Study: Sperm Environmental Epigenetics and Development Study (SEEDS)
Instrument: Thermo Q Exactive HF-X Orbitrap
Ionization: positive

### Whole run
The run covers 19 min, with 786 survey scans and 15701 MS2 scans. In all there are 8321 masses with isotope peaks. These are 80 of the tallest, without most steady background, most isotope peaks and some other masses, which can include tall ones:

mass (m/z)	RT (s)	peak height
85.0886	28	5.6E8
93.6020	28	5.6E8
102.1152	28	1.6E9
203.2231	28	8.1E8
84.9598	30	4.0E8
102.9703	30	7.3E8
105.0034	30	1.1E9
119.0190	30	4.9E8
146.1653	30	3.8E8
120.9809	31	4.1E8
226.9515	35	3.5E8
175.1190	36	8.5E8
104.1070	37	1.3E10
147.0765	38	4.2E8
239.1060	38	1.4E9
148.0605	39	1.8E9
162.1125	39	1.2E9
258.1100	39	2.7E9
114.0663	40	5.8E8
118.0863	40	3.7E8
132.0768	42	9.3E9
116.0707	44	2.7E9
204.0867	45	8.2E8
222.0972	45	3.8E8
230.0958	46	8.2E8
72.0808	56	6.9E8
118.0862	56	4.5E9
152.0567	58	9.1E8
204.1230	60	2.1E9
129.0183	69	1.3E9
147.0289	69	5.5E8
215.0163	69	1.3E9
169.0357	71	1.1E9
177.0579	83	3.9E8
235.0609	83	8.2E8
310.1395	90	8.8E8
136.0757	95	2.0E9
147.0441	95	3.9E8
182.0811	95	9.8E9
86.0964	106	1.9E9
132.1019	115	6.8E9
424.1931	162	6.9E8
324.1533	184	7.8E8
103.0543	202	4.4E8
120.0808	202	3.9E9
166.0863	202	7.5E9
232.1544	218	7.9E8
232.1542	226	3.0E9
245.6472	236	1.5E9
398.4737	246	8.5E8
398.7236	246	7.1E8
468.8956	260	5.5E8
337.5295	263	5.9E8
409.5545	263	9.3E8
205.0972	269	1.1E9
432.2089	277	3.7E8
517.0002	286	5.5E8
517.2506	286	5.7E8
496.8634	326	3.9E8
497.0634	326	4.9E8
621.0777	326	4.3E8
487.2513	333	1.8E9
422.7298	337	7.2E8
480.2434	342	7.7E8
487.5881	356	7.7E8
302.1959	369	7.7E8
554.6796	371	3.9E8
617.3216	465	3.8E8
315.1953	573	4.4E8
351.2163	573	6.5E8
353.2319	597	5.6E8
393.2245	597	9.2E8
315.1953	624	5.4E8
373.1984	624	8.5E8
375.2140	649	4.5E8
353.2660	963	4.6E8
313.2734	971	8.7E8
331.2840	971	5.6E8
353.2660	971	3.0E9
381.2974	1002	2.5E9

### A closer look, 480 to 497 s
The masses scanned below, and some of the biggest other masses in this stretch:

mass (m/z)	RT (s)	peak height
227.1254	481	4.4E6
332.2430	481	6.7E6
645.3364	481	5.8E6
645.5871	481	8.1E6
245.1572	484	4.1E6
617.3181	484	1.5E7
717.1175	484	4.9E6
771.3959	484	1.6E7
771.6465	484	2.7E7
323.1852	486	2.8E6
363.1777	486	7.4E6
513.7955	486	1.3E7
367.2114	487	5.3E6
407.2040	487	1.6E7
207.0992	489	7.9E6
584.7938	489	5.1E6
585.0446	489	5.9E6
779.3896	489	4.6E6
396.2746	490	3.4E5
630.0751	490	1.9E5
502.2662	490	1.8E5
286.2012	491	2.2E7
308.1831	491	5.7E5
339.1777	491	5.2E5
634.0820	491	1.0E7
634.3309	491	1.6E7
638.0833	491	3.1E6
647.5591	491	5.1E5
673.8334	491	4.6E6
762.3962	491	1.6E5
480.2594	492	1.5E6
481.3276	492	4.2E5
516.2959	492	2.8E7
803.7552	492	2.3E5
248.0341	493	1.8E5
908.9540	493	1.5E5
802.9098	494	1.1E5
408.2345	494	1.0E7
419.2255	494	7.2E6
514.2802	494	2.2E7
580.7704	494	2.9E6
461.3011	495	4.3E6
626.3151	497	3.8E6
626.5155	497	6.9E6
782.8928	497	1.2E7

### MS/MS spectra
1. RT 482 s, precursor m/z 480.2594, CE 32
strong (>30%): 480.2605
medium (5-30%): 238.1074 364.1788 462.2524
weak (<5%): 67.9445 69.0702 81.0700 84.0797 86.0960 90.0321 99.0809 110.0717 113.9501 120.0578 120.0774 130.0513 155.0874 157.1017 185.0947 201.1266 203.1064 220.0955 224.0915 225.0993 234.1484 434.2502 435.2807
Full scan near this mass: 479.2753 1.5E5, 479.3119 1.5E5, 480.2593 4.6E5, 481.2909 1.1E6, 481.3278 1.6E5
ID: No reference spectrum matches. No formula scored well. Fragments with one fitting formula: 110.0717 C5H8N3+, 99.0809 C6H11O+, 86.0960 C5H12N+, 81.0700 C6H9+, 69.0702 C5H9+. Commonly read as 110.0717 (histidine immonium), 86.0960 (leucine or isoleucine immonium), though other structures fit.

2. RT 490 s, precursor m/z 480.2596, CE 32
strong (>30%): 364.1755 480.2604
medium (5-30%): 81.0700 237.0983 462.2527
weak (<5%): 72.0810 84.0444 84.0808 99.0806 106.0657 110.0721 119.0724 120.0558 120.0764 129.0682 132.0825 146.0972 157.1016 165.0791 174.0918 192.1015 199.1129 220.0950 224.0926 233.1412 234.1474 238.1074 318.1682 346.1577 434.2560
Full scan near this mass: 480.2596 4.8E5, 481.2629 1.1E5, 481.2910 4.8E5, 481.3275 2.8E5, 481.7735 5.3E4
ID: Tentative composition C25H38NO8+. This scan alone may not settle the call. Confidence 0.75.

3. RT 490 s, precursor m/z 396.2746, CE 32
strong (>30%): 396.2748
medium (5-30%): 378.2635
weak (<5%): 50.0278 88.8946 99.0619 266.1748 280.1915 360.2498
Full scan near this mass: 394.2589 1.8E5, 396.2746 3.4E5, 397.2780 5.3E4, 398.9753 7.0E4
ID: Peaks explained: 378.2635 C22H36NO4+, 280.1915 C16H26NO3+, 266.1748 C15H24NO3+. Tentative composition C22H38NO5+. Confidence 0.73.

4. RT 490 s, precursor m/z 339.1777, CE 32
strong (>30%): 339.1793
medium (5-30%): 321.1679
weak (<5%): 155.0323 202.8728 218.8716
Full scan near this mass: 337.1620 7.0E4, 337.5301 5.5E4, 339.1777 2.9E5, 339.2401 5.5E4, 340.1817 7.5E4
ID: Peaks explained: 321.1679 C16H26NaO5+, 155.0323 C5H8NaO4+. Tentative composition C16H28NaO6+. Confidence 0.83.

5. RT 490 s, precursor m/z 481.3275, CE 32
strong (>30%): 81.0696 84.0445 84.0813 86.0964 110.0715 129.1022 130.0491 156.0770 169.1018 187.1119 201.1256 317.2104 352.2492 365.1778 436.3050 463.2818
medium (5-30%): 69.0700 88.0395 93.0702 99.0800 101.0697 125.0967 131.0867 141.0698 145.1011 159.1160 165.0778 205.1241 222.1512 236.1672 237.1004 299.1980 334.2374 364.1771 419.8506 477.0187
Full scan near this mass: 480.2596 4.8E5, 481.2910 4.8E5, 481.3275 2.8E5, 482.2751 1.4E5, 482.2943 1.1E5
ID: Tentative composition C26H45N2O6+. This ion alone may not settle the call. Confidence 0.60. The spectrum may be mixed.

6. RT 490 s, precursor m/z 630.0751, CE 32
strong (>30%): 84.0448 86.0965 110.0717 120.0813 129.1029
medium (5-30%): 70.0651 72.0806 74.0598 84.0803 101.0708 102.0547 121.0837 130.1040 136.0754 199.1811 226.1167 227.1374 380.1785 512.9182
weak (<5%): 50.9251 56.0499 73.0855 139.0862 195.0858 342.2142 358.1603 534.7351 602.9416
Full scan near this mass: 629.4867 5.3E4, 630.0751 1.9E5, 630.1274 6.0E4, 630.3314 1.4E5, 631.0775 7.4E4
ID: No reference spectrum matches. No formula scored well. Fragments with one fitting formula: 129.1029 C6H13N2O+, 120.0813 C8H10N+, 110.0717 C5H8N3+, 86.0965 C5H12N+, 84.0448 C4H6NO+. Commonly read as 120.0813 (phenylalanine immonium), 110.0717 (histidine immonium), 86.0965 (leucine or isoleucine immonium), though other structures fit. The spectrum may be mixed.

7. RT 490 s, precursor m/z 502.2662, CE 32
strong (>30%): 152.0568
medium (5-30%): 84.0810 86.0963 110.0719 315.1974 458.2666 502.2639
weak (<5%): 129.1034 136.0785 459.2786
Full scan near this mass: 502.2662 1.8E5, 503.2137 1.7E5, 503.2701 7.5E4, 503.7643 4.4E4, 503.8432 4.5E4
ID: Tentative composition C25H36N5O6+. Confidence 0.66.
Possible structures for C25H35N5O6 [M+H]+ (probability): O=C(CCCC=CCC1C(=O)CC(O)C1C=CC(O)CCCCCO)Nc1nc2[nH]cnc2c(=O)[nH]1 (in silico) 12%; not listed 88%

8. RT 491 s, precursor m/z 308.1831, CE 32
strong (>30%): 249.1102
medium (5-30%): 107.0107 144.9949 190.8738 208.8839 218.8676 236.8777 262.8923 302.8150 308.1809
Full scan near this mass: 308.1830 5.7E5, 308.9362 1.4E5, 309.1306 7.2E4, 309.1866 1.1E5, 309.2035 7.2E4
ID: Peaks explained: 249.1102 C12H18NaO4+, 107.0107 C4H4NaO2+. Tentative composition C15H27NNaO4+. Confidence 0.55.

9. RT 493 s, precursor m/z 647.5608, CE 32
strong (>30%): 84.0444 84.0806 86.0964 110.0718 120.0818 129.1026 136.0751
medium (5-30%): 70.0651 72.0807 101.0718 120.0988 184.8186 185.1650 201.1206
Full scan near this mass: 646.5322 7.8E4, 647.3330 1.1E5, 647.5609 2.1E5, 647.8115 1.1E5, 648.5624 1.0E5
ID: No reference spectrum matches. No formula scored well. Fragments with one fitting formula: 129.1026 C6H13N2O+, 86.0964 C5H12N+, 84.0806 C5H10N+, 84.0444 C4H6NO+, 72.0807 C4H10N+. Commonly read as 86.0964 (leucine or isoleucine immonium), 84.0806 (lysine or pipecolate immonium), 84.0444 (glutamate or glutamine fragment), though other structures fit. The spectrum may be mixed.

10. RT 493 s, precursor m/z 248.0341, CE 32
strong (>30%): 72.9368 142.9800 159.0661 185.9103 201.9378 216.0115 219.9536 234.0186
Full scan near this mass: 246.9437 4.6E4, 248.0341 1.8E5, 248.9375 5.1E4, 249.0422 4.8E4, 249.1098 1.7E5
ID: Reads as inorganic or metal-containing ion. This scan alone may not settle the call. Confidence 0.78.

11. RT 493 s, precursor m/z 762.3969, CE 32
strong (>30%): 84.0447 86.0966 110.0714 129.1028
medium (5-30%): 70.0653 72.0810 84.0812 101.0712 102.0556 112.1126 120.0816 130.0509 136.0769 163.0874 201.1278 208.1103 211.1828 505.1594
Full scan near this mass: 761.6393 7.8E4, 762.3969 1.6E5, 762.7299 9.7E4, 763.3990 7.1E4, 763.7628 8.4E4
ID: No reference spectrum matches. No formula scored well. Fragments with one fitting formula: 129.1028 C6H13N2O+, 110.0714 C5H8N3+, 86.0966 C5H12N+, 84.0812 C5H10N+, 84.0447 C4H6NO+. Commonly read as 110.0714 (histidine immonium), 86.0966 (leucine or isoleucine immonium), 84.0812 (lysine or pipecolate immonium), though other structures fit. The spectrum may be mixed.

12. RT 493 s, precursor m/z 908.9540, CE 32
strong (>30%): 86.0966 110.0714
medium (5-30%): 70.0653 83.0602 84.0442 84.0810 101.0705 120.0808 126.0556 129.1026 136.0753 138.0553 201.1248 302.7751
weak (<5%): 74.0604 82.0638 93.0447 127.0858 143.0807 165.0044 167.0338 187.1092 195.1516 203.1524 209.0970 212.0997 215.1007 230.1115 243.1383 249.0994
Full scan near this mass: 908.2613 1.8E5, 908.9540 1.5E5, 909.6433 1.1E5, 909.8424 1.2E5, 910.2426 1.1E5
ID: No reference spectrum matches. No formula scored well. Fragments with one fitting formula: 129.1026 C6H13N2O+, 110.0714 C5H8N3+, 86.0966 C5H12N+, 84.0810 C5H10N+, 84.0442 C4H6NO+. Commonly read as 110.0714 (histidine immonium), 86.0966 (leucine or isoleucine immonium), 84.0810 (lysine or pipecolate immonium), though other structures fit. The spectrum may be mixed.

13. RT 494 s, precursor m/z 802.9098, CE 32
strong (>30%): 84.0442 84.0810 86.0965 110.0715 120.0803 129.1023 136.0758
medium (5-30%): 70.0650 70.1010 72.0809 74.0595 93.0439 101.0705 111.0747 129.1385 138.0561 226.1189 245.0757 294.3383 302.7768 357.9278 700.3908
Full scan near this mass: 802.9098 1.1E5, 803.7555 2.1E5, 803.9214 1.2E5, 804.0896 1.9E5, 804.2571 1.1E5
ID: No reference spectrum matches. No formula scored well. Fragments with one fitting formula: 129.1023 C6H13N2O+, 120.0803 C8H10N+, 110.0715 C5H8N3+, 86.0965 C5H12N+, 84.0810 C5H10N+. Commonly read as 120.0803 (phenylalanine immonium), 110.0715 (histidine immonium), 86.0965 (leucine or isoleucine immonium), though other structures fit.

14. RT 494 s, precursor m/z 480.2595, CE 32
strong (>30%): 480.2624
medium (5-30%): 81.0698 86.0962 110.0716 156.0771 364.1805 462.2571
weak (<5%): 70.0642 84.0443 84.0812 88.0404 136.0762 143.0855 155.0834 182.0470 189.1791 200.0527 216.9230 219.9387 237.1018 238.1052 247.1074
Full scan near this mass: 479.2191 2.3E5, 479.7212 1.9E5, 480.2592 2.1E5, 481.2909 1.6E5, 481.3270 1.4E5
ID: Tentative composition C25H38NO8+. This scan alone may not settle the call.

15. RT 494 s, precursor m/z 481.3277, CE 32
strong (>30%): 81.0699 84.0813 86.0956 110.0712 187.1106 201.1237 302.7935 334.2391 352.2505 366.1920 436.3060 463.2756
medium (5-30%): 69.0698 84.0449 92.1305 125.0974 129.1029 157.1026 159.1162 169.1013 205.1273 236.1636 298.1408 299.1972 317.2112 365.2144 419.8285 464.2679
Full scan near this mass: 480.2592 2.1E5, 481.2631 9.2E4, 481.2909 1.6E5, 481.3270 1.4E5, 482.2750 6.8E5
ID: Tentative composition C26H45N2O6+. This ion alone may not settle the call. Confidence 0.58. The spectrum may be mixed.

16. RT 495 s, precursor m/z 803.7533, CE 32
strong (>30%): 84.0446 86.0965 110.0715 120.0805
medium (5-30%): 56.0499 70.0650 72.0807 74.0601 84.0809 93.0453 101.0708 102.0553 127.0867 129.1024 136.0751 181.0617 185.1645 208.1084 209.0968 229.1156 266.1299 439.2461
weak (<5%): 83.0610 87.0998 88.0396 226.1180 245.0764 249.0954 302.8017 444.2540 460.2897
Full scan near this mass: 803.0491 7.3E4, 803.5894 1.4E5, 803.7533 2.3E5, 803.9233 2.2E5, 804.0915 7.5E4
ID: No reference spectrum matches. No formula scored well. Fragments with one fitting formula: 129.1024 C6H13N2O+, 120.0805 C8H10N+, 110.0715 C5H8N3+, 86.0965 C5H12N+, 84.0446 C4H6NO+. Commonly read as 120.0805 (phenylalanine immonium), 110.0715 (histidine immonium), 86.0965 (leucine or isoleucine immonium), though other structures fit. The spectrum may be mixed.

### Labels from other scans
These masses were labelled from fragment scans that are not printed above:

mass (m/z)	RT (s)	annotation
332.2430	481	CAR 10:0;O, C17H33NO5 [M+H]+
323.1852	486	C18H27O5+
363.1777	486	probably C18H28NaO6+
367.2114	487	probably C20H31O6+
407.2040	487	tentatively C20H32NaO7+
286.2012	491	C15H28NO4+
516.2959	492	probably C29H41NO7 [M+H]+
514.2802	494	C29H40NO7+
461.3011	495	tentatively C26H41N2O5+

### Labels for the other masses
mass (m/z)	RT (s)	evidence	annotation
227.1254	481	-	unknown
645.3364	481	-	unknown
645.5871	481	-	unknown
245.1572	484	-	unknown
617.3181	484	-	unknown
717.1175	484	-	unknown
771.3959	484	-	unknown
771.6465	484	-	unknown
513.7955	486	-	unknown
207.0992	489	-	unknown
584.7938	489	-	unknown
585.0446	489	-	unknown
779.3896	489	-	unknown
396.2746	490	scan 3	tentatively C22H38NO5+
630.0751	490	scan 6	unknown
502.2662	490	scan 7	tentatively C25H36N5O6+
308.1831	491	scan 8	tentatively C15H27NNaO4+
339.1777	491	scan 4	tentatively C16H28NaO6+
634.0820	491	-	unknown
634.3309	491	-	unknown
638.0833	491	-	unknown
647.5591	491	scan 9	unknown
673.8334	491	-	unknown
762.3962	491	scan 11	unknown
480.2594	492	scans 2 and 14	tentatively C25H38NO8+
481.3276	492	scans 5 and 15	tentatively C26H45N2O6+ (the spectrum may be mixed)
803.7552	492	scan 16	unknown
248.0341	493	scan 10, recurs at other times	probably an inorganic or metal-containing ion (perhaps background, or a peak's tail)
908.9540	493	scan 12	unknown
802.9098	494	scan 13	unknown
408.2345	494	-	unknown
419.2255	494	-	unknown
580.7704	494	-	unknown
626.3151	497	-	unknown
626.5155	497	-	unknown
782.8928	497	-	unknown